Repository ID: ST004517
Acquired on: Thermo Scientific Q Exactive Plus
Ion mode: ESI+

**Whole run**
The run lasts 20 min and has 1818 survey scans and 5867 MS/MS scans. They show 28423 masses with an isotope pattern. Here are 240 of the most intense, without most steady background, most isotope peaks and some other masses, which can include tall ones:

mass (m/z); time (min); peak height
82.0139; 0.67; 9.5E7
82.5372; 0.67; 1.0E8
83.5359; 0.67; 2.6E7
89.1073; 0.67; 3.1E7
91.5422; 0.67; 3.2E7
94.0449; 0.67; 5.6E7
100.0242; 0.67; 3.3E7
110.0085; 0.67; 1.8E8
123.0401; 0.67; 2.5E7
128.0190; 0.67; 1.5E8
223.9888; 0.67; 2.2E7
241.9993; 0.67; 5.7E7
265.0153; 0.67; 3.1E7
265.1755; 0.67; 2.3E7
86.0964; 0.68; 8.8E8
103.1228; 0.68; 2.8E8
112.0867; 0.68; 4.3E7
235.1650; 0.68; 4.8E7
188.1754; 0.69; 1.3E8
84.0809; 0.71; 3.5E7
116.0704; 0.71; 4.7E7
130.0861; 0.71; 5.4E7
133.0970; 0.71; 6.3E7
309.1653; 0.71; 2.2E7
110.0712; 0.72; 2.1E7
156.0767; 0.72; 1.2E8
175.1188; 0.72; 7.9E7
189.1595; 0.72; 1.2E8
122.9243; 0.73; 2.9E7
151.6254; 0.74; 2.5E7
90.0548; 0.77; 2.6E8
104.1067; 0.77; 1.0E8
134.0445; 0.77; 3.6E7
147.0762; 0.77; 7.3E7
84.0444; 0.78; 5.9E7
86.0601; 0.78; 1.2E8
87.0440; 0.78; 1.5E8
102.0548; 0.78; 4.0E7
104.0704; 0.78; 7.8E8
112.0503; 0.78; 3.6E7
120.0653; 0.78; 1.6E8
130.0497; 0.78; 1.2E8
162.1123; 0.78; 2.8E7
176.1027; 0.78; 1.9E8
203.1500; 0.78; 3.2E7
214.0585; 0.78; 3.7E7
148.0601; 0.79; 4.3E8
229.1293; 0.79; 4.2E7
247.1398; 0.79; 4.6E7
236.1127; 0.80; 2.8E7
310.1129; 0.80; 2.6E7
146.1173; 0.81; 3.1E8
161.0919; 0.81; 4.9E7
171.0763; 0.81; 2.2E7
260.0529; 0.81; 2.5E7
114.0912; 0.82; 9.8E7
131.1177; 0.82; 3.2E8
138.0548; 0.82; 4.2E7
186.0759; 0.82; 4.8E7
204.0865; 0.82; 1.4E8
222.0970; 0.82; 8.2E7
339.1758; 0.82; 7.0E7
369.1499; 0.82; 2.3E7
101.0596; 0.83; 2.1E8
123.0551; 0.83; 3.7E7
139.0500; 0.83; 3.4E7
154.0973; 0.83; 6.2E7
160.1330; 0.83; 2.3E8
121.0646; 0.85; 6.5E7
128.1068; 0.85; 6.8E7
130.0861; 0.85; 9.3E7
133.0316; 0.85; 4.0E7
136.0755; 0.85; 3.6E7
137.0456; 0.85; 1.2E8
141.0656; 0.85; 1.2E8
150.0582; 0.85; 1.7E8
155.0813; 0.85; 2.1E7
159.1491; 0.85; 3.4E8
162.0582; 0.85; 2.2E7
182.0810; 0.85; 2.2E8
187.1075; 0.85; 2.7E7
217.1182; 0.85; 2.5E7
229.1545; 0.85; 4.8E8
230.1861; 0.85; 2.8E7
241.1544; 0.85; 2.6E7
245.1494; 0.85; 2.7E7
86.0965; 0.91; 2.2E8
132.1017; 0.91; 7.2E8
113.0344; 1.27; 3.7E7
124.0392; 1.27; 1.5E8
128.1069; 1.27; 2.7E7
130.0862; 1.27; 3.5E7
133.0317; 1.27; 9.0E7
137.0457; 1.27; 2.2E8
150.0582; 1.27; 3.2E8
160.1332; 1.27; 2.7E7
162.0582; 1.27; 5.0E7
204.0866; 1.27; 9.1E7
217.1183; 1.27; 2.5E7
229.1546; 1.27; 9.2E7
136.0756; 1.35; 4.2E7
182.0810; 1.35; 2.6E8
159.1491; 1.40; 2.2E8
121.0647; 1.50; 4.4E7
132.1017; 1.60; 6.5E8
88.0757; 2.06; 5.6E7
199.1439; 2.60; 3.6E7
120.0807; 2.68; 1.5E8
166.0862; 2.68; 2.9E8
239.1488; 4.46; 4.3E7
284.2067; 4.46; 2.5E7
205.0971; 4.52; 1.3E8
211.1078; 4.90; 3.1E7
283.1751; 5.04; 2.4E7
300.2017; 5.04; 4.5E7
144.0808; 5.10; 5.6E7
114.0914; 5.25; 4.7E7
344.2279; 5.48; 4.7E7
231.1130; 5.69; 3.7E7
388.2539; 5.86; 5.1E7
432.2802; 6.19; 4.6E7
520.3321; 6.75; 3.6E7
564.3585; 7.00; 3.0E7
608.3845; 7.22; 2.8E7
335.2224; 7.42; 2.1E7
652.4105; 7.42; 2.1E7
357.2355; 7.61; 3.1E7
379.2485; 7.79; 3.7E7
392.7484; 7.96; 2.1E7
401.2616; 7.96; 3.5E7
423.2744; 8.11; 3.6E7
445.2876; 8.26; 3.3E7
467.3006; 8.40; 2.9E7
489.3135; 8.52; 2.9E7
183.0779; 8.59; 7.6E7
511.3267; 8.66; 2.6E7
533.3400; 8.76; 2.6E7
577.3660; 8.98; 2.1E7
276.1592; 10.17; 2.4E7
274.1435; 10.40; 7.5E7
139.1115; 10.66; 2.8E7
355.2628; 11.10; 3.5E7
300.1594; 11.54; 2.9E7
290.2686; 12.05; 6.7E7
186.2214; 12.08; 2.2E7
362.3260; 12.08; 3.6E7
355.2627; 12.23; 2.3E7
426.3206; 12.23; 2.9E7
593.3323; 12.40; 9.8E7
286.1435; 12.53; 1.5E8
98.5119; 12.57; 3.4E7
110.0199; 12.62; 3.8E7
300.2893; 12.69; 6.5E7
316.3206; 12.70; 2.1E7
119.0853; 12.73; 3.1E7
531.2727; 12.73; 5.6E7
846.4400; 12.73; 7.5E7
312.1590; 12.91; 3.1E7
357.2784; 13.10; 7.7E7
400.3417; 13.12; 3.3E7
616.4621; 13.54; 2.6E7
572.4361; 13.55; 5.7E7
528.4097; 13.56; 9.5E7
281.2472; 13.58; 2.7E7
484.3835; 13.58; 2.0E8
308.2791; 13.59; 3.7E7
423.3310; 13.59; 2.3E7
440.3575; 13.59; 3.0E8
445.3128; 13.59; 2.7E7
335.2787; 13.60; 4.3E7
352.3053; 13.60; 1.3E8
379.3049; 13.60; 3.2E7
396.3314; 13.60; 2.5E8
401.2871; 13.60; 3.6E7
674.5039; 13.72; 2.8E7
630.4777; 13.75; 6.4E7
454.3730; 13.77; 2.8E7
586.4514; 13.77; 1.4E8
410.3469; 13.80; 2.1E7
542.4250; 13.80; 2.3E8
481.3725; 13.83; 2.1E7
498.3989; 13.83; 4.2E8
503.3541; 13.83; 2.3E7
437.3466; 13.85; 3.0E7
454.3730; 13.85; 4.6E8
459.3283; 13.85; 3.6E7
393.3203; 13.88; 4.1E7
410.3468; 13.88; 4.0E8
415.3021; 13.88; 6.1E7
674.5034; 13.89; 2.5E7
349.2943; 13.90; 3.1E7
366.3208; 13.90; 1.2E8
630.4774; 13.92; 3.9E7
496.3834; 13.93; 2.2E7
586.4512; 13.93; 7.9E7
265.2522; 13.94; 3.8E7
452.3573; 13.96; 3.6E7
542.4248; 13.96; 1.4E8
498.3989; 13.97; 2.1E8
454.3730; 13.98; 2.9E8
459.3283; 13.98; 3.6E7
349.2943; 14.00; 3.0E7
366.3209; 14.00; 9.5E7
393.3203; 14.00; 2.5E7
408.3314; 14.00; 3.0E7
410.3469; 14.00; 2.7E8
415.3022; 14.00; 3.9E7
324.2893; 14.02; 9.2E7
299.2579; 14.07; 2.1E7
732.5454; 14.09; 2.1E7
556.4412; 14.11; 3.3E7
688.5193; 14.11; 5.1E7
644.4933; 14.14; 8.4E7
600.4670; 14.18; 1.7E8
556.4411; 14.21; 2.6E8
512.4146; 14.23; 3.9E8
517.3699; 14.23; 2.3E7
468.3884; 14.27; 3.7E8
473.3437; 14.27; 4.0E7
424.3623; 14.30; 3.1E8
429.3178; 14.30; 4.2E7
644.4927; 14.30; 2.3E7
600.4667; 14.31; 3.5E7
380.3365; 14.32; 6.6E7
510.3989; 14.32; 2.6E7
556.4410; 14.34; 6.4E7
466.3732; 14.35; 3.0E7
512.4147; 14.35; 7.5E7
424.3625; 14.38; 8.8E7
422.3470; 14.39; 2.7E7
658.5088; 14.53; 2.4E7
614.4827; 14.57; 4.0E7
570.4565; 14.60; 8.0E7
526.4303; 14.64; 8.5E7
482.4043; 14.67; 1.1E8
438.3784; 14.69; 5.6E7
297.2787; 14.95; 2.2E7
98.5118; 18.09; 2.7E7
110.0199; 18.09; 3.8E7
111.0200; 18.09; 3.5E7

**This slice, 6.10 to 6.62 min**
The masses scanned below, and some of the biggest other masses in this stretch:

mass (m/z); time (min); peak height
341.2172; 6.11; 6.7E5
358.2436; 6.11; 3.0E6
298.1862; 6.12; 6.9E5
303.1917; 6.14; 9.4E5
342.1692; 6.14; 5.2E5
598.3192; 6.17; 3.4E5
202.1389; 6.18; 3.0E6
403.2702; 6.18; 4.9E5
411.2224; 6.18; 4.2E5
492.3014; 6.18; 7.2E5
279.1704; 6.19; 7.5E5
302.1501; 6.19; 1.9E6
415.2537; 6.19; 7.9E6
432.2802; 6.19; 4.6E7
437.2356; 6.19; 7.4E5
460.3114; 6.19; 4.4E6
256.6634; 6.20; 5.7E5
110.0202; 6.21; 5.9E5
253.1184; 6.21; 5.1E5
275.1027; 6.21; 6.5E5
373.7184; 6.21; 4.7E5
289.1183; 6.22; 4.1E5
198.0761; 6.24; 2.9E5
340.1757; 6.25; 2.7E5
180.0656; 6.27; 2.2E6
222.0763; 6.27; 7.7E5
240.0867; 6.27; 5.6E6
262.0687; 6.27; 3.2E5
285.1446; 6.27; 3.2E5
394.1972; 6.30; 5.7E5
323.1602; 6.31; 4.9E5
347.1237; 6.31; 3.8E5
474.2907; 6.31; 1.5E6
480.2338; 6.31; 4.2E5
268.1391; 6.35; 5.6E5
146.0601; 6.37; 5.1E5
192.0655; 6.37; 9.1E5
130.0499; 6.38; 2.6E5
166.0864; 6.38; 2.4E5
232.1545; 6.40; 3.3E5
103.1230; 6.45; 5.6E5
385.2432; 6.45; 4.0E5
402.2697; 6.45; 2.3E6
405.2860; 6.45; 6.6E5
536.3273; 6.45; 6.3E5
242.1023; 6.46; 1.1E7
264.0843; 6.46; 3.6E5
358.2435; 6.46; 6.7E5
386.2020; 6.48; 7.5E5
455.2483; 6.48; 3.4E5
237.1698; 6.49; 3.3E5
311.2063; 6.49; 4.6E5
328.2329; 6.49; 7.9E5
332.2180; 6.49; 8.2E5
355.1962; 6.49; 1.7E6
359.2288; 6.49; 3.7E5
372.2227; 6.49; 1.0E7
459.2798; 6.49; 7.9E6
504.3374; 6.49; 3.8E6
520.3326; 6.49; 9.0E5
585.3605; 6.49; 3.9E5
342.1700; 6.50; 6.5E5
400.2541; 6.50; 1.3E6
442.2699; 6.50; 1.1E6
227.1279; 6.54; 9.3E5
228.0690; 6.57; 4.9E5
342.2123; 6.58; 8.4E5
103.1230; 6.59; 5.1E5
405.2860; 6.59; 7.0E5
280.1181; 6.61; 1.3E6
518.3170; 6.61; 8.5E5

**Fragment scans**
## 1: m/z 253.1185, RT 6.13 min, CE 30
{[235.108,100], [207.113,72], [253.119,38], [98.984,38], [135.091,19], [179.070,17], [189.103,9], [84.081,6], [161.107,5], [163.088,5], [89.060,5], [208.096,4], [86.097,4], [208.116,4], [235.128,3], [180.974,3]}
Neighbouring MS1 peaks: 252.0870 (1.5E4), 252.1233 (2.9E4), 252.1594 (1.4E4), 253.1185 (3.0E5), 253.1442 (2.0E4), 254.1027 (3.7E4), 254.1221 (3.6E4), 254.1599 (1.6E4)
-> Tentatively 3-ethyl-2,5-pyrazinedipropanoic acid, CCc1nc(CCC(=O)O)cnc1CCC(=O)O (C12H16N2O4, [M+H]+).
Chance of each structure for C12H16N2O4 [M+H]+: 58% 3-ethyl-2,5-pyrazinedipropanoic acid, CCc1nc(CCC(=O)O)cnc1CCC(=O)O; 5% Cc1nc(CCC(=O)O)c(C)nc1CCC(=O)O; 3% O=C(O)CCCc1cnc(CCCC(=O)O)cn1 (in silico); 34% other
Peaks: 84.081: C5H10N+; 86.097: C5H12N+; 89.060: C4H9O2+; 135.091: C8H11N2+; 161.107: C10H13N2+ (C2H4O4 lost); 163.088: C9H11N2O+ (C3H6O3 lost); 179.070: C10H11O3+ (C2H6N2O lost); 189.103: C11H13N2O+ (CH2O2 + H2O lost); 207.113: C11H15N2O2+ (CH2O2 lost); 208.096: C11H14NO3+ (CH3NO lost); 235.108: C12H15N2O3+ (H2O lost); 253.119: C12H17N2O4+ (precursor)

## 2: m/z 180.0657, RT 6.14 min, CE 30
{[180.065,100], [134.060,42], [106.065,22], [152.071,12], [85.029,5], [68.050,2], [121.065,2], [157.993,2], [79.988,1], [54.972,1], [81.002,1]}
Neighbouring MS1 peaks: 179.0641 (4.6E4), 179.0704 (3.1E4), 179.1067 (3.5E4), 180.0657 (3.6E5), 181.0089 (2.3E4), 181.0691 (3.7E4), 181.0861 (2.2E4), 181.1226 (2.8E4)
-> The ion is C9H10NO3+.
Chance of each structure: 21% 2-pyrrol-1-ylpentanedioic acid, O=C(O)CCC(C(=O)O)n1cccc1 as [M+H-H2O]+; 3% 8-oxo-6,7-dihydro-5H-indolizine-5-carboxylic acid, O=C1CCC(C(=O)O)n2cccc21 as [M+H]+; 76% other
Peaks: 68.050: C4H6N+; 85.029: C4H5O2+ (C5H5NO lost); 106.065: C7H8N+ (C2H2O3 lost); 121.065: C8H9O+ (CHNO2 lost); 134.060: C8H8NO+ (CH2O2 lost); 152.071: C8H10NO2+ (CO lost); 180.065: C9H10NO3+ (precursor)

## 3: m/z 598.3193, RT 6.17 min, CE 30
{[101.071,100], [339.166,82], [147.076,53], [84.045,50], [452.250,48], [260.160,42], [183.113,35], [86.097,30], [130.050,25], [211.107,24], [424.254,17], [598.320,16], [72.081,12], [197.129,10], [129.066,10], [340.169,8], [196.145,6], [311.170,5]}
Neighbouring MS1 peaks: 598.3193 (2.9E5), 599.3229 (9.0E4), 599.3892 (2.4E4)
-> Likely formula C26H43N7O9 ([M+H]+, ion C26H44N7O9+).
Chance of each structure for C26H43N7O9 [M+H]+: 10% CC(C)CC(NC(=O)C(CCC(N)=O)NC(=O)C(NC(=O)C1CCC(=O)N1)C(C)C)C(=O)NC(CCC(N)=O)C(=O)O (in silico); 90% other
Peaks: 72.081: C4H10N+; 84.045: C4H6NO+; 86.097: C5H12N+; 101.071: C4H9N2O+; 129.066: C5H9N2O2+; 130.050: C5H8NO3+; 147.076: C5H11N2O3+; 183.113: C9H15N2O2+; 196.145: C10H18N3O+; 197.129: C10H17N2O2+; 211.107: C10H15N2O3+; 260.160: C11H22N3O4+; 452.250: C21H34N5O6+; 598.320: C26H44N7O9+ (precursor)

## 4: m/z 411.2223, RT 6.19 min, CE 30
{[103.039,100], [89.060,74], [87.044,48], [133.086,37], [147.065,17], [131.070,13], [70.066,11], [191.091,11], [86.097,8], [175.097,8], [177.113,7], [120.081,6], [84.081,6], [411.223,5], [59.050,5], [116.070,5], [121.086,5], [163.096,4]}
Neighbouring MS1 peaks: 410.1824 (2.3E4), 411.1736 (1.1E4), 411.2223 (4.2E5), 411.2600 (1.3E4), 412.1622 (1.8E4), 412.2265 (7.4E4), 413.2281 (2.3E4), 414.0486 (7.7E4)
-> Formula candidates: C19H31N4O6+, score 0.08. By mass alone: 133.086 C6H13O3+, 131.070 C6H11O3+, 120.081 C8H10N+, 103.039 C4H7O3+, 89.060 C4H9O2+, 87.044 C4H7O2+, 86.097 C5H12N+, 84.081 C5H10N+, 70.066 C4H8N+.

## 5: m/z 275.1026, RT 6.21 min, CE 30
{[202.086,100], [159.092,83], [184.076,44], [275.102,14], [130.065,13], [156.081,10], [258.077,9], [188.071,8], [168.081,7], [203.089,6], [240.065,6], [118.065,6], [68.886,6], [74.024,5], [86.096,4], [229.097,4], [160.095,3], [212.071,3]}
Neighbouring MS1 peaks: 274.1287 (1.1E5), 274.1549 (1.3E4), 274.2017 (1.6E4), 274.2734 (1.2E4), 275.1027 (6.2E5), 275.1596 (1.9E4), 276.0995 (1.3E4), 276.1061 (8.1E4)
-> Best formula C14H14N2O4 as [M+H]+; not identified further.
Peaks: 74.024: C2H4NO2+; 118.065: C8H8N+; 130.065: C9H8N+; 156.081: C11H10N+; 159.092: C10H11N2+; 168.081: C12H10N+; 184.076: C12H10NO+ (C2H5NO3 lost); 188.071: C11H10NO2+ (C3H5NO2 lost); 202.086: C12H12NO2+ (C2H3NO2 lost); 229.097: C13H13N2O2+ (CH2O2 lost); 240.065: C14H10NO3+ (H2O + NH3 lost); 258.077: C14H12NO4+ (NH3 lost); 275.102: C14H15N2O4+ (precursor)

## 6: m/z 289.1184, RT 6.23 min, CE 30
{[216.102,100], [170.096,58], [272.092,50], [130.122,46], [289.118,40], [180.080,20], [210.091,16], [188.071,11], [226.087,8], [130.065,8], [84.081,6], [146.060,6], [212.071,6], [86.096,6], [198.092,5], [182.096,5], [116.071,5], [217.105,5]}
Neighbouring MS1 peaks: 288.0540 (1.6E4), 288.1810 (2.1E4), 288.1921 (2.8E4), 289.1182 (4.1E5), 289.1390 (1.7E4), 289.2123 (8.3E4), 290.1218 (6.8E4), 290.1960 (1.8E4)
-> Likely formula C15H16N2O4 ([M+H]+, ion C15H17N2O4+).
Chance of each structure for C15H16N2O4 [M+H]+: 27% O=C(O)CCC1NC(C(=O)O)Cc2c1[nH]c1ccccc21; 73% other
Peaks: 84.081: C5H10N+; 86.096: C5H12N+; 116.071: C5H10NO2+; 130.065: C9H8N+; 146.060: C9H8NO+; 170.096: C12H12N+; 180.080: C13H10N+; 182.096: C13H12N+; 188.071: C11H10NO2+; 198.092: C13H12NO+ (C2H5NO3 lost); 210.091: C14H12NO+ (CH5NO3 lost); 212.071: C13H10NO2+ (C2H7NO2 lost); 216.102: C13H14NO2+ (C2H3NO2 lost); 226.087: C14H12NO2+ (CH5NO2 lost); 272.092: C15H14NO4+ (NH3 lost); 289.118: C15H17N2O4+ (precursor)

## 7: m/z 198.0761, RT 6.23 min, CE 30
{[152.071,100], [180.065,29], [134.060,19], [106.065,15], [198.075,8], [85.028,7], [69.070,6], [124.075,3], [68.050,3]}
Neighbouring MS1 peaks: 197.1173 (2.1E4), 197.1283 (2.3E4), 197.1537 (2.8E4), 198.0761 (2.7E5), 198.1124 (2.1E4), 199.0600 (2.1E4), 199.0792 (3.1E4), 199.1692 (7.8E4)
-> Likely formula C9H11NO4 ([M+H]+, ion C9H12NO4+).
Chance of each structure for C9H11NO4 [M+H]+: 26% 2-pyrrol-1-ylpentanedioic acid, O=C(O)CCC(C(=O)O)n1cccc1; 74% other
Peaks: 69.070: C5H9+; 85.028: C4H5O2+; 106.065: C7H8N+ (C2H4O4 lost); 134.060: C8H8NO+ (CH2O2 + H2O lost); 152.071: C8H10NO2+ (CH2O2 lost); 180.065: C9H10NO3+ (H2O lost); 198.075: C9H12NO4+ (precursor)

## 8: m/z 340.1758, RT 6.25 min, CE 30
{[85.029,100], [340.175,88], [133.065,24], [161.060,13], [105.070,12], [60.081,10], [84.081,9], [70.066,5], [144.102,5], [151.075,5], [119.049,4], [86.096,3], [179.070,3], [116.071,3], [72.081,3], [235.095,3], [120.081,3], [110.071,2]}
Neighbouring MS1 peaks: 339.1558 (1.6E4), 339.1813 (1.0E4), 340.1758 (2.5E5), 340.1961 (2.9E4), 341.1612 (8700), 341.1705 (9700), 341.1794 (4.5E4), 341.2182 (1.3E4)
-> A weak lead: CAR 10:4;O2, C17H25NO6, [M+H]+.
Peaks: 60.081: C3H10N+; 70.066: C4H8N+; 84.081: C5H10N+; 85.029: C4H5O2+; 105.070: C8H9+; 119.049: C8H7O+; 133.065: C9H9O+; 144.102: C7H14NO2+; 151.075: C9H11O2+; 161.060: C10H9O2+; 340.175: C17H26NO6+ (precursor)

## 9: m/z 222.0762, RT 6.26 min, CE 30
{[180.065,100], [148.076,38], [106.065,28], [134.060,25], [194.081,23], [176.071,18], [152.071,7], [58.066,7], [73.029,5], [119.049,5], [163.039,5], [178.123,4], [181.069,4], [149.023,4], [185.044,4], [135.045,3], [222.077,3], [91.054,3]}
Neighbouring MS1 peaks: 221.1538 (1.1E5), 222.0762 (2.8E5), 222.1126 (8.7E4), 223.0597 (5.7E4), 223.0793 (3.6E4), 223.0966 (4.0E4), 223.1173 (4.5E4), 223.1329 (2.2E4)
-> Likely formula C11H11NO4 ([M+H]+, ion C11H12NO4+).
Chance of each structure for C11H11NO4 [M+H]+: 14% 3-(4-acetamidophenyl)-2-oxopropanoic acid, CC(=O)Nc1ccc(CC(=O)C(=O)O)cc1 (in silico); 86% other
Peaks: 58.066: C3H8N+; 73.029: C3H5O2+; 106.065: C7H8N+; 119.049: C8H7O+; 134.060: C8H8NO+ (C3H4O3 lost); 148.076: C9H10NO+ (C2H2O3 lost); 152.071: C8H10NO2+ (C3H2O2 lost); 163.039: C9H7O3+ (C2H5NO lost); 176.071: C10H10NO2+ (CH2O2 lost); 180.065: C9H10NO3+ (C2H2O lost); 194.081: C10H12NO3+ (CO lost); 222.077: C11H12NO4+ (precursor)

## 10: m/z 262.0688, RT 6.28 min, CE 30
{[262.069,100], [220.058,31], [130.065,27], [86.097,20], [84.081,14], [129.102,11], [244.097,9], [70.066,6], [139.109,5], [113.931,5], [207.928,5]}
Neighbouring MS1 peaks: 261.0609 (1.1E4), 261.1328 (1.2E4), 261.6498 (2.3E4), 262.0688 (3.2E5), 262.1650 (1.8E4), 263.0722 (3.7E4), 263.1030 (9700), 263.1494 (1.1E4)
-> Likely formula C11H13NO5 ([M+Na]+, ion C11H13NNaO5+). This ion alone may not settle the call.
Peaks: 70.066: C4H8N+; 84.081: C5H10N+; 130.065: C9H8N+; 220.058: C9H11NNaO4+ (C2H2O lost); 262.069: C11H13NNaO5+ (precursor)

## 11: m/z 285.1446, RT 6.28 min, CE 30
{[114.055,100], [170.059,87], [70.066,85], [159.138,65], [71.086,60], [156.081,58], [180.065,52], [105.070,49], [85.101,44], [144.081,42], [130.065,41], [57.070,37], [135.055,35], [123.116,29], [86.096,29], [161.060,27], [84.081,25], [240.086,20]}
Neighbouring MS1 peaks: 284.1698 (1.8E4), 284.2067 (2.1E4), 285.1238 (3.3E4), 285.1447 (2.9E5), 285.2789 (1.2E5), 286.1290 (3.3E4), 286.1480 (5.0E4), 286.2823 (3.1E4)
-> Formula candidates: C13H21N2O5+, score 0.72. Top candidate: [M+H]+ of C13H20N2O5. Assuming C13H21N2O5+: assigned ions: 240.086 C11H14NO5+, 180.065 C9H10NO3+, 170.059 C11H8NO+, 161.060 C10H9O2+, 159.138 C9H19O2+, 156.081 C11H10N+, 144.081 C10H10N+, 135.055 C7H7N2O+, 130.065 C9H8N+, 123.116 C9H15+, 114.055 C5H8NO2+, 105.070 C8H9+, 86.096 C5H12N+, 85.101 C6H13+, 84.081 C5H10N+, 71.086 C5H11+, 70.066 C4H8N+, 57.070 C4H9+. Mass differences fit C2H7N to 240.086.

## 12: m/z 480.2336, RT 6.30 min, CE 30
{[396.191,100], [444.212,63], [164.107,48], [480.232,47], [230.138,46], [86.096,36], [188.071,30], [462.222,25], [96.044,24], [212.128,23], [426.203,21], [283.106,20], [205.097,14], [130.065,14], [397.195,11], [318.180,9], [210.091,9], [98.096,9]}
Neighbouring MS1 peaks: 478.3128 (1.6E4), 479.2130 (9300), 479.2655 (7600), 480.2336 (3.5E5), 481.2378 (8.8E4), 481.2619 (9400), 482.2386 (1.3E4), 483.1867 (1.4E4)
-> Likely formula C23H33N3O8 ([M+H]+, ion C23H34N3O8+). Class: Carboxylic acids and derivatives.
Chance of each structure for C23H33N3O8 [M+H]+: 15% CC(C)CC(NCC(=O)C(O)C(O)C(O)CO)C(=O)NC(Cc1c[nH]c2ccccc12)C(=O)O (in silico); 4% CCC(C)C(NCC(=O)C(O)C(O)C(O)CO)C(=O)NC(Cc1c[nH]c2ccccc12)C(=O)O (in silico); 81% other
Peaks: 86.096: C5H12N+; 96.044: C5H6NO+; 98.096: C6H12N+; 130.065: C9H8N+; 164.107: C10H14NO+; 188.071: C11H10NO2+; 205.097: C11H13N2O2+; 210.091: C14H12NO+; 212.128: C11H18NO3+; 230.138: C11H20NO4+; 283.106: C13H17NO6+•; 318.180: C17H24N3O3+; 396.191: C22H26N3O4+; 426.203: C23H28N3O5+ (3 H2O lost); 444.212: C23H30N3O6+ (2 H2O lost); 462.222: C23H32N3O7+ (H2O lost); 480.232: C23H34N3O8+ (precursor)

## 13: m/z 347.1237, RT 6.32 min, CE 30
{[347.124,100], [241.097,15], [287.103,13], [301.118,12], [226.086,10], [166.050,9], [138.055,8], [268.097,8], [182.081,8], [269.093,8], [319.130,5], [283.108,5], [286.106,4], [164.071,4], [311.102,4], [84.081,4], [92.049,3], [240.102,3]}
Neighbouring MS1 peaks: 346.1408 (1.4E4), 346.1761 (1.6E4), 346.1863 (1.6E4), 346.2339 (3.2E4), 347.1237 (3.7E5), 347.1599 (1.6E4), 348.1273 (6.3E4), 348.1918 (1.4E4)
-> Likely formula C17H18N2O6 ([M+H]+, ion C17H19N2O6+).
Peaks: 84.081: C5H10N+; 92.049: C6H6N+; 138.055: C7H8NO2+; 164.071: C9H10NO2+; 166.050: C8H8NO3+; 182.081: C9H12NO3+; 226.086: C14H12NO2+; 240.102: C15H14NO2+; 241.097: C14H13N2O2+; 268.097: C16H14NO3+ (CH5NO3 lost); 269.093: C15H13N2O3+ (C2H6O3 lost); 283.108: C16H15N2O3+ (CH2O2 + H2O lost); 286.106: C16H16NO4+ (CH3NO2 lost); 287.103: C15H15N2O4+ (C2H4O2 lost); 301.118: C16H17N2O4+ (CH2O2 lost); 311.102: C17H15N2O4+ (2 H2O lost); 319.130: C16H19N2O5+ (CO lost); 347.124: C17H19N2O6+ (precursor)

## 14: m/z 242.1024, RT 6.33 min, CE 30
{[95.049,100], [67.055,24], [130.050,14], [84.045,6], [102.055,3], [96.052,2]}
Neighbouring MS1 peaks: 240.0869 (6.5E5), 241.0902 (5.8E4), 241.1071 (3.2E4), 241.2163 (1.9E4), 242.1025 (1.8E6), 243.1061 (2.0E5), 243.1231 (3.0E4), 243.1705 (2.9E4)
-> Tentatively 2-[[(2E,4E)-hexa-2,4-dienoyl]amino]pentanedioic acid, CC=CC=CC(=O)NC(CCC(=O)O)C(=O)O (C11H15NO5, [M+H]+). Class: Carboxylic acids and derivatives.
Chance of each structure for C11H15NO5 [M+H]+: 61% 2-[[(2E,4E)-hexa-2,4-dienoyl]amino]pentanedioic acid, CC=CC=CC(=O)NC(CCC(=O)O)C(=O)O; 4% 2-(cyclopent-3-ene-1-carbonylamino)pentanedioic acid, O=C(O)CCC(NC(=O)C1CC=CC1)C(=O)O; 35% other
Peaks: 67.055: C5H7+; 84.045: C4H6NO+; 95.049: C6H7O+; 130.050: C5H8NO3+

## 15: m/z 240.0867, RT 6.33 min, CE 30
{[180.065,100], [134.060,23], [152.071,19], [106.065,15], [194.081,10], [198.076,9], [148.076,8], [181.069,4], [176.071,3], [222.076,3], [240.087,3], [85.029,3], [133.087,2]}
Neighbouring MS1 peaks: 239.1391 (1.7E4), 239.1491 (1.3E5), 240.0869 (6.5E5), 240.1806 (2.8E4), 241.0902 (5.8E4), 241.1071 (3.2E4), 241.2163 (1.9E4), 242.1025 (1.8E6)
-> Comes out with scan 10, and together they fit one molecule, C11H13NO5, as [M+Na]+ there and [M+H]+ here. So this ion is probably C11H14NO5+.
Peaks: 106.065: C7H8N+; 134.060: C8H8NO+; 148.076: C9H10NO+ (C2H4O4 lost); 152.071: C8H10NO2+ (C3H4O3 lost); 180.065: C9H10NO3+ (C2H4O2 lost); 194.081: C10H12NO3+ (CH2O2 lost); 198.076: C9H12NO4+ (C2H2O lost); 240.087: C11H14NO5+ (precursor)

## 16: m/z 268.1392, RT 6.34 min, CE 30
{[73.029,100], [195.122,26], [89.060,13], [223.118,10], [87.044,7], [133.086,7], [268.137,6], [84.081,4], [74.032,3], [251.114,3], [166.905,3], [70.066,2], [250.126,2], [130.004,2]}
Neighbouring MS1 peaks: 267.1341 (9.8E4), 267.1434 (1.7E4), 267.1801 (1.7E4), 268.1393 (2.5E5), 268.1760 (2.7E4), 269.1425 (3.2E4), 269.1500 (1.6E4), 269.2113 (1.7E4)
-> The ion is C10H22NO7+. Class: Carboxylic acids and derivatives.
Peaks: 73.029: C3H5O2+; 87.044: C4H7O2+; 89.060: C4H9O2+; 133.086: C6H13O3+; 195.122: C8H19O5+ (C2H3NO2 lost); 223.118: C9H19O6+ (CH3NO lost); 268.137: C10H22NO7+ (precursor)

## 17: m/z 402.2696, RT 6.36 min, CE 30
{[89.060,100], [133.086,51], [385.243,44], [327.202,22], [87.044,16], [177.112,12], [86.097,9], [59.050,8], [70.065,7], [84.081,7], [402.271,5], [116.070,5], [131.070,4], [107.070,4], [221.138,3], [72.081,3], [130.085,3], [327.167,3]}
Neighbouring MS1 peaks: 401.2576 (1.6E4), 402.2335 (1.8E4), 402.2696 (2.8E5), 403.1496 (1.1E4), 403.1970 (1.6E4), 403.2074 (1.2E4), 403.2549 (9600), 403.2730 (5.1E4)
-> Likely formula C17H36O9 ([M+NH4]+, ion C17H40NO9+). Class: Organooxygen compounds.
Chance of each structure for C17H36O9 [M+NH4]+: 23% COCCOCCOCCOCCOCCOCCOCCOCCO; 6% OCCOCCOCCOCCCOCCOCCOCCOCCO (in silico); 3% OCCOCCOCCCOCCOCCOCCOCCOCCO (in silico); 68% other
Peaks: 59.050: C3H7O+; 87.044: C4H7O2+; 89.060: C4H9O2+; 107.070: C4H11O3+; 131.070: C6H11O3+; 133.086: C6H13O3+; 177.112: C8H17O4+; 327.202: C14H31O8+ (C3H9NO lost); 385.243: C17H37O9+ (NH3 lost); 402.271: C17H40NO9+ (precursor)

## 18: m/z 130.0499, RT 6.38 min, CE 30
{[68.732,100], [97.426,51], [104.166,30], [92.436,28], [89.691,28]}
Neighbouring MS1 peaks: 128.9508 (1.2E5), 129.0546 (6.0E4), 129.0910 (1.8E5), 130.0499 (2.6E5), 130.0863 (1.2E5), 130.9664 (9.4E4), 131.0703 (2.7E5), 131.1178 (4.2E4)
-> Ion formula probably C5H8NO3+. May be an in-source fragment. Much of the strong signal is not assigned to this ion. The spectrum may be mixed.

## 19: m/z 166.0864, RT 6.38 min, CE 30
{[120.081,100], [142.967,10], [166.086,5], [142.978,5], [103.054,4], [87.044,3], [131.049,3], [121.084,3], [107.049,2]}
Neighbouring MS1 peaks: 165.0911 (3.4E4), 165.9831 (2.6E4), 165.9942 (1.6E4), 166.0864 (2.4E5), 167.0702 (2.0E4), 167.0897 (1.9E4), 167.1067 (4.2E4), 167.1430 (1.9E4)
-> The ion is C9H12NO2+. Class: Carboxylic acids and derivatives. May be an in-source fragment.
Peaks: 103.054: C8H7+ (CH5NO2 lost); 120.081: C8H10N+ (CH2O2 lost); 166.086: C9H12NO2+ (precursor)

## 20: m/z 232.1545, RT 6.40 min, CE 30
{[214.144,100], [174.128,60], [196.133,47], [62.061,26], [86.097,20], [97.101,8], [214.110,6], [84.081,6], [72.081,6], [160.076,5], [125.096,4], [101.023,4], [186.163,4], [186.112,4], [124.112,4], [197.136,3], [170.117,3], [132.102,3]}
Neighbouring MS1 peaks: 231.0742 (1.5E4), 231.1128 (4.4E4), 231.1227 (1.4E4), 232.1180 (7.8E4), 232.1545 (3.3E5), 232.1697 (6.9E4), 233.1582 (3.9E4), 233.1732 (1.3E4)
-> The ion is C11H22NO4+.
Peaks: 62.061: C2H8NO+; 72.081: C4H10N+; 84.081: C5H10N+; 86.097: C5H12N+; 97.101: C7H13+; 101.023: C4H5O3+; 125.096: C8H13O+; 196.133: C11H18NO2+ (2 H2O lost); 214.144: C11H20NO3+ (H2O lost)

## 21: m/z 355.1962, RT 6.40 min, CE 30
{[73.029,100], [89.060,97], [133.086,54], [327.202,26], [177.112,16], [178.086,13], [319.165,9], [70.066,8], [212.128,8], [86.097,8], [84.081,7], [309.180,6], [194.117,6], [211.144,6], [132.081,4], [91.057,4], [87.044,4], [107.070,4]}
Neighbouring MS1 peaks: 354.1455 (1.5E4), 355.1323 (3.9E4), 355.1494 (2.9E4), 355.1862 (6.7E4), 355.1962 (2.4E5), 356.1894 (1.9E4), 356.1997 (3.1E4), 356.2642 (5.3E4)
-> Likely formula C15H30O9 ([M+H]+, ion C15H31O9+). Class: Carboxylic acids and derivatives.
Chance of each structure for C15H30O9 [M+H]+: 22% O=COCCOCCOCCOCCOCCOCCOCCO (in silico); 78% other
Peaks: 73.029: C3H5O2+; 87.044: C4H7O2+; 89.060: C4H9O2+; 133.086: C6H13O3+; 177.112: C8H17O4+; 327.202: C14H31O8+ (CO lost)

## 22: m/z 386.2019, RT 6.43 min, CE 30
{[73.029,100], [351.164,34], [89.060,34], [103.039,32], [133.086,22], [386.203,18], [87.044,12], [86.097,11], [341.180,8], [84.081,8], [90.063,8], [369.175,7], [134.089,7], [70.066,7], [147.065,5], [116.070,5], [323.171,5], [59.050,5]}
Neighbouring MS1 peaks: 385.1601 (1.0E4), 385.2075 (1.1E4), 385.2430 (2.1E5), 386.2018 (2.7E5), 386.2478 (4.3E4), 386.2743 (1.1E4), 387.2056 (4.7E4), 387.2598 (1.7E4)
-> The ion is C15H32NO10+. Class: Carboxylic acids and derivatives.
Peaks: 59.050: C3H7O+; 73.029: C3H5O2+; 87.044: C4H7O2+; 89.060: C4H9O2+; 103.039: C4H7O3+; 133.086: C6H13O3+; 147.065: C6H11O4+; 323.171: C14H27O8+ (CH5NO2 lost); 341.180: C14H29O9+ (CH3NO lost); 351.164: C15H27O9+ (H2O + NH3 lost); 369.175: C15H29O10+ (NH3 lost); 386.203: C15H32NO10+ (precursor)

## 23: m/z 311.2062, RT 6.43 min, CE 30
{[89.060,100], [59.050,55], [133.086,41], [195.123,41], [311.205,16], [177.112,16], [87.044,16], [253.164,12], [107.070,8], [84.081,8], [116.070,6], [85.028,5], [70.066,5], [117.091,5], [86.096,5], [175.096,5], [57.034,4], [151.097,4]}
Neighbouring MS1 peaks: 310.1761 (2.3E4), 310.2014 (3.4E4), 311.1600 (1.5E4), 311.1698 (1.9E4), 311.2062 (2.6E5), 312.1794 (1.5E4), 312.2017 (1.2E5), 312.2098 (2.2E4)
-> Likely formula C14H30O7 ([M+H]+, ion C14H31O7+). Class: Organooxygen compounds.
Chance of each structure for C14H30O7 [M+H]+: 8% CC(O)COC(C)COCCOCCOCCOCCO (in silico); 7% CC(CO)OCC(C)OCCOCCOCCOCCO (in silico); 3% CC(O)COCCOCCOCCOCCOCC(C)O (in silico); 82% other
Peaks: 57.034: C3H5O+; 59.050: C3H7O+; 85.028: C4H5O2+; 87.044: C4H7O2+; 89.060: C4H9O2+; 107.070: C4H11O3+; 117.091: C6H13O2+; 133.086: C6H13O3+; 151.097: C6H15O4+; 177.112: C8H17O4+; 195.123: C8H19O5+; 253.164: C11H25O6+ (C3H6O lost); 311.205: C14H31O7+ (precursor)

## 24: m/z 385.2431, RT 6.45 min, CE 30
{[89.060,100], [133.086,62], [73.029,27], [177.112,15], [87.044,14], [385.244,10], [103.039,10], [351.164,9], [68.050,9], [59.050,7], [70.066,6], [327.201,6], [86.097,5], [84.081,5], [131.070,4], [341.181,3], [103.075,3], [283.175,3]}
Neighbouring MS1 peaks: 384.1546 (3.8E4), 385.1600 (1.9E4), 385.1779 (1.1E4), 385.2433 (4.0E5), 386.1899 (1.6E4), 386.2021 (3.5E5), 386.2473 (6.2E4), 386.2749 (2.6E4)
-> Comes out with scan 17, and together they fit one molecule, C17H36O9, as [M+NH4]+ there and [M+H]+ here. So this ion is probably C17H37O9+.
Chance of each structure for C17H36O9 [M+H]+: 15% COCCOCCOCCOCCOCCOCCOCCOCCO; 8% CC(CO)OCCOCCOCCOCCOCCOCCOCCO (in silico); 5% CC(O)COCCOCCOCCOCCOCCOCCOCCO; 3% OCCCOCCOCCOCCOCCOCCOCCOCCO (in silico); 69% other
Peaks: 59.050: C3H7O+; 73.029: C3H5O2+; 87.044: C4H7O2+; 89.060: C4H9O2+; 103.039: C4H7O3+; 133.086: C6H13O3+; 177.112: C8H17O4+; 327.201: C14H31O8+ (C3H6O lost); 385.244: C17H37O9+ (precursor)

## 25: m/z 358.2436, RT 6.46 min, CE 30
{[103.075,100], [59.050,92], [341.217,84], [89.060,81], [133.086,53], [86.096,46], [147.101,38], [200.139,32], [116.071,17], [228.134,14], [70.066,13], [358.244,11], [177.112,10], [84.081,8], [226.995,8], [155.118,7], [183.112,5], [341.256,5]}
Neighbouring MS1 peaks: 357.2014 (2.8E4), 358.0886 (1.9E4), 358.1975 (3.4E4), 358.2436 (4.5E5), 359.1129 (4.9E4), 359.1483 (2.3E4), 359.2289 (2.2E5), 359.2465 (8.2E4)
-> The ion is C15H36NO8+. Class: Organooxygen compounds.
Peaks: 59.050: C3H7O+; 89.060: C4H9O2+; 103.075: C5H11O2+; 133.086: C6H13O3+; 147.101: C7H15O3+; 177.112: C8H17O4+; 341.217: C15H33O8+ (NH3 lost); 358.244: C15H36NO8+ (precursor)

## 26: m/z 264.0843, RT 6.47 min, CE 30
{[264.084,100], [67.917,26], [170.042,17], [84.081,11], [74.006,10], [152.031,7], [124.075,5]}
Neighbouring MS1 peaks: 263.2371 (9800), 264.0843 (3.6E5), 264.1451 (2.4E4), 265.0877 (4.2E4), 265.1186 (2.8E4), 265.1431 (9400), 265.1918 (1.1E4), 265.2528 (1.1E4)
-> Appears at about the same time as scan 14, and the two masses fit one molecule, C11H15NO5, as [M+H]+ there and [M+Na]+ here. The ion is then C11H15NNaO5+.

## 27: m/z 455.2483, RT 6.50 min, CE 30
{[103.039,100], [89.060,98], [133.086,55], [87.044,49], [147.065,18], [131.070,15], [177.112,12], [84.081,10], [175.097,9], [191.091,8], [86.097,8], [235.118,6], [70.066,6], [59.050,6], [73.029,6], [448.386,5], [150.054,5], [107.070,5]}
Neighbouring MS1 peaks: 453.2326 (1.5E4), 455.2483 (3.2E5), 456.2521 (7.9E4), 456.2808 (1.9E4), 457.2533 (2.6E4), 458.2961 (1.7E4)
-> The ion is C20H39O11+.
Chance of each structure for C20H38O11 [M+H]+: 13% O=C1COCCOCCOCCOCCOCCOCCOCCOCCOCCO1 (in silico); 9% COC(=O)CCOCCOCCOCCOCCOCCOCCOCCC(=O)OC; 78% other
Peaks: 59.050: C3H7O+; 73.029: C3H5O2+; 87.044: C4H7O2+; 89.060: C4H9O2+; 103.039: C4H7O3+; 107.070: C4H11O3+; 131.070: C6H11O3+; 133.086: C6H13O3+; 147.065: C6H11O4+; 175.097: C8H15O4+; 177.112: C8H17O4+; 191.091: C8H15O5+; 235.118: C10H19O6+

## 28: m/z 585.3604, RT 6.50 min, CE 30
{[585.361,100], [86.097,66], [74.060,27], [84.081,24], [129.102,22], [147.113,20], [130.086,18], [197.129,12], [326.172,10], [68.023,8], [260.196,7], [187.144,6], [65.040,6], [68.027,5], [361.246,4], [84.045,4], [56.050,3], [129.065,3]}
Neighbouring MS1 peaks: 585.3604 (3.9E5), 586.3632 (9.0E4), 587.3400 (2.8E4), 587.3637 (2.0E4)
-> Ion formula probably C27H49N6O8+.
Peaks: 56.050: C3H6N+; 74.060: C3H8NO+; 84.045: C4H6NO+; 84.081: C5H10N+; 86.097: C5H12N+; 129.065: C5H9N2O2+; 129.102: C6H13N2O+; 130.086: C6H12NO2+; 147.113: C6H15N2O2+; 187.144: C9H19N2O2+; 197.129: C10H17N2O2+; 260.196: C12H26N3O3+; 585.361: C27H49N6O8+ (precursor)

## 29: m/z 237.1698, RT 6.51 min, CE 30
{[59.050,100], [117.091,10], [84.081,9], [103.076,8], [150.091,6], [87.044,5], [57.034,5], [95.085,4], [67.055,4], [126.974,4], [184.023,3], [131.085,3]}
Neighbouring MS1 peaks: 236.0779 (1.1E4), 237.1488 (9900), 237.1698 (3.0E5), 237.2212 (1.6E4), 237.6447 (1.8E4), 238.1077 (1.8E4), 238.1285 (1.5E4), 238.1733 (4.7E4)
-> Likely formula C11H24O5 ([M+H]+, ion C11H25O5+). Class: Organooxygen compounds.
Peaks: 57.034: C3H5O+; 59.050: C3H7O+; 67.055: C5H7+; 87.044: C4H7O2+; 95.085: C7H11+; 103.076: C5H11O2+; 117.091: C6H13O2+

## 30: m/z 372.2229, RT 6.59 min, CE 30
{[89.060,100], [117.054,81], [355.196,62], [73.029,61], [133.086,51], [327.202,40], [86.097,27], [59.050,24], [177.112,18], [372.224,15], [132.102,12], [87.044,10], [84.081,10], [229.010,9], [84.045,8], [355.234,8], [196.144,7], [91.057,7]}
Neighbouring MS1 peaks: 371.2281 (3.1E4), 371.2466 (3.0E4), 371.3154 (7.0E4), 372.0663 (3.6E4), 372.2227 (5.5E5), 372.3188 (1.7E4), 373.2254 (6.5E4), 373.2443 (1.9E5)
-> Elutes with scan 21, and together they fit one molecule, C15H30O9, as [M+H]+ there and [M+NH4]+ here. That would make the ion C15H34NO9+.
Peaks: 59.050: C3H7O+; 73.029: C3H5O2+; 87.044: C4H7O2+; 89.060: C4H9O2+; 117.054: C5H9O3+; 133.086: C6H13O3+; 177.112: C8H17O4+; 327.202: C14H31O8+ (CH3NO lost); 355.196: C15H31O9+ (NH3 lost); 372.224: C15H34NO9+ (precursor)

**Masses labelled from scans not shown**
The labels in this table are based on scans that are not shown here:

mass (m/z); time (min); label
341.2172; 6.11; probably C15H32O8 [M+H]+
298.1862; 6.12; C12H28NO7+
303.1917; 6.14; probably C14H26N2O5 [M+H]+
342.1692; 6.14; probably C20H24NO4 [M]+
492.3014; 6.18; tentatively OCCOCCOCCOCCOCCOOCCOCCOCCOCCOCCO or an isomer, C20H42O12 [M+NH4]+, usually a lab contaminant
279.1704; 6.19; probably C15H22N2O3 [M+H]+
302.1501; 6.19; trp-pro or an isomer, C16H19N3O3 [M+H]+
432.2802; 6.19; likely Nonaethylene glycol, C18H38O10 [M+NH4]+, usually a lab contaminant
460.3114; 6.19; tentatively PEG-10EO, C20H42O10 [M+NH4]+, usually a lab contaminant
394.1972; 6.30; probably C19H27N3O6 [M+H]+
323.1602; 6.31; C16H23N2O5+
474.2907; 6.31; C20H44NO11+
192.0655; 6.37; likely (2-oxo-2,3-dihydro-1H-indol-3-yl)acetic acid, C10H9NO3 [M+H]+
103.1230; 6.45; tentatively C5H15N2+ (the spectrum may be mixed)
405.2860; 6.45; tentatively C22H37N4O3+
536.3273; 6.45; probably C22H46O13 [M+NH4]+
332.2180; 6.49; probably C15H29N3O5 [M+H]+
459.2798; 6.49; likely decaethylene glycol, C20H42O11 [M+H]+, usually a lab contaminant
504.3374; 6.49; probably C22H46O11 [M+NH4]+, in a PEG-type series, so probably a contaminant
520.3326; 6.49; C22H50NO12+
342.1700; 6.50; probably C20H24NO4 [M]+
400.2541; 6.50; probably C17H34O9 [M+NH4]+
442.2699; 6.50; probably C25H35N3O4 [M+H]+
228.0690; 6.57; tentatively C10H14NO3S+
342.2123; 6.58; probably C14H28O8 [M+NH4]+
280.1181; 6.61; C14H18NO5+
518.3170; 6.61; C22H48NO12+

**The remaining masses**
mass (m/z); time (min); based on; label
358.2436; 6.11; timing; probably [M+NH4]+ of the molecule that gives 341.2172 (C15H32O8)
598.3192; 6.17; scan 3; probably C26H43N7O9 [M+H]+
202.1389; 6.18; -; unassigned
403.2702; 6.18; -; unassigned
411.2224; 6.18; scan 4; unassigned
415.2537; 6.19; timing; probably [M+H]+ of the molecule that gives 432.2802 (likely Nonaethylene glycol), usually a lab contaminant
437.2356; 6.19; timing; probably [M+Na]+ of the molecule that gives 432.2802 (likely Nonaethylene glycol), usually a lab contaminant
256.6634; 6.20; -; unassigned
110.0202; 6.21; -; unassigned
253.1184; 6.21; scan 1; tentatively 3-ethyl-2,5-pyrazinedipropanoic acid, C12H16N2O4 [M+H]+
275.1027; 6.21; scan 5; probably C14H14N2O4 [M+H]+
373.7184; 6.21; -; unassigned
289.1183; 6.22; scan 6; probably C15H16N2O4 [M+H]+
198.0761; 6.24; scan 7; probably C9H11NO4 [M+H]+
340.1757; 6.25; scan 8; tentatively CAR 10:4;O2, C17H25NO6 [M+H]+
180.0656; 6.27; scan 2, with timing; probably [M+H-H2O]+ of the molecule that gives 198.0761 (C9H11NO4)
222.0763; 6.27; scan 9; probably C11H11NO4 [M+H]+
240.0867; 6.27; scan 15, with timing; probably [M+H]+ of the molecule that gives 262.0687 (C11H13NO5)
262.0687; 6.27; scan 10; probably C11H13NO5 [M+Na]+
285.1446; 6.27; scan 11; unassigned
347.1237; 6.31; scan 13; probably C17H18N2O6 [M+H]+
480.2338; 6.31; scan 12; probably C23H33N3O8 [M+H]+
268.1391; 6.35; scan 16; C10H22NO7+
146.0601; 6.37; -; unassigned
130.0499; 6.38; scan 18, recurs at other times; tentatively C5H8NO3+ (the spectrum may be mixed) (perhaps background, or a peak's tail)
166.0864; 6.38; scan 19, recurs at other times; C9H12NO2+ (perhaps background, or a peak's tail)
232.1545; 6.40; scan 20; C11H22NO4+
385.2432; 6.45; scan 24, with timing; probably [M+H]+ of the molecule that gives 402.2697 (C17H36O9)
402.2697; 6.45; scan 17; probably C17H36O9 [M+NH4]+
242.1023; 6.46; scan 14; tentatively 2-[[(2E,4E)-hexa-2,4-dienoyl]amino]pentanedioic acid, C11H15NO5 [M+H]+
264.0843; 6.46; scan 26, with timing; probably [M+Na]+ of the molecule that gives 242.1023 (C11H15NO5)
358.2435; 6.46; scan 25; C15H36NO8+
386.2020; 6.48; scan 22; C15H32NO10+
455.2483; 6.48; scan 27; C20H39O11+
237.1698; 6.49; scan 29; probably C11H24O5 [M+H]+
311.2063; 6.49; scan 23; probably C14H30O7 [M+H]+
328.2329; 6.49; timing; probably [M+NH4]+ of the molecule that gives 311.2063 (C14H30O7)
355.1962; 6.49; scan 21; probably C15H30O9 [M+H]+
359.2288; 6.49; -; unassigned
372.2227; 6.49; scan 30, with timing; probably [M+NH4]+ of the molecule that gives 355.1962 (C15H30O9)
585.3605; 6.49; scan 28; tentatively C27H49N6O8+
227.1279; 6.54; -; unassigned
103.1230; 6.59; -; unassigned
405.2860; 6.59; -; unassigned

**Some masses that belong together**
- At 6.11 min, 2 masses probably come from one molecule, C15H32O8: 341.2172 [M+H]+ and 358.2436 [M+NH4]+.
- At 6.19 min, 3 masses probably come from one molecule, likely Nonaethylene glycol (C18H38O10), usually a lab contaminant: 432.2802 [M+NH4]+, 415.2537 [M+H]+ and 437.2356 [M+Na]+.
- At 6.24 min, 2 masses probably come from one molecule, C9H11NO4: 198.0761 [M+H]+ and 180.0656 [M+H-H2O]+.
- At 6.27 min, 2 masses probably come from one molecule, C11H13NO5: 262.0687 [M+Na]+ and 240.0867 [M+H]+.
- At 6.45 min, 2 masses probably come from one molecule, C17H36O9: 402.2697 [M+NH4]+ and 385.2432 [M+H]+.
- At 6.46 min, 2 masses probably come from one molecule, tentatively 2-[[(2E,4E)-hexa-2,4-dienoyl]amino]pentanedioic acid (C11H15NO5): 242.1023 [M+H]+ and 264.0843 [M+Na]+.
- At 6.49 min, 2 masses probably come from one molecule, C15H30O9: 355.1962 [M+H]+ and 372.2227 [M+NH4]+.
- At 6.49 min, 2 masses probably come from one molecule, C14H30O7: 311.2063 [M+H]+ and 328.2329 [M+NH4]+.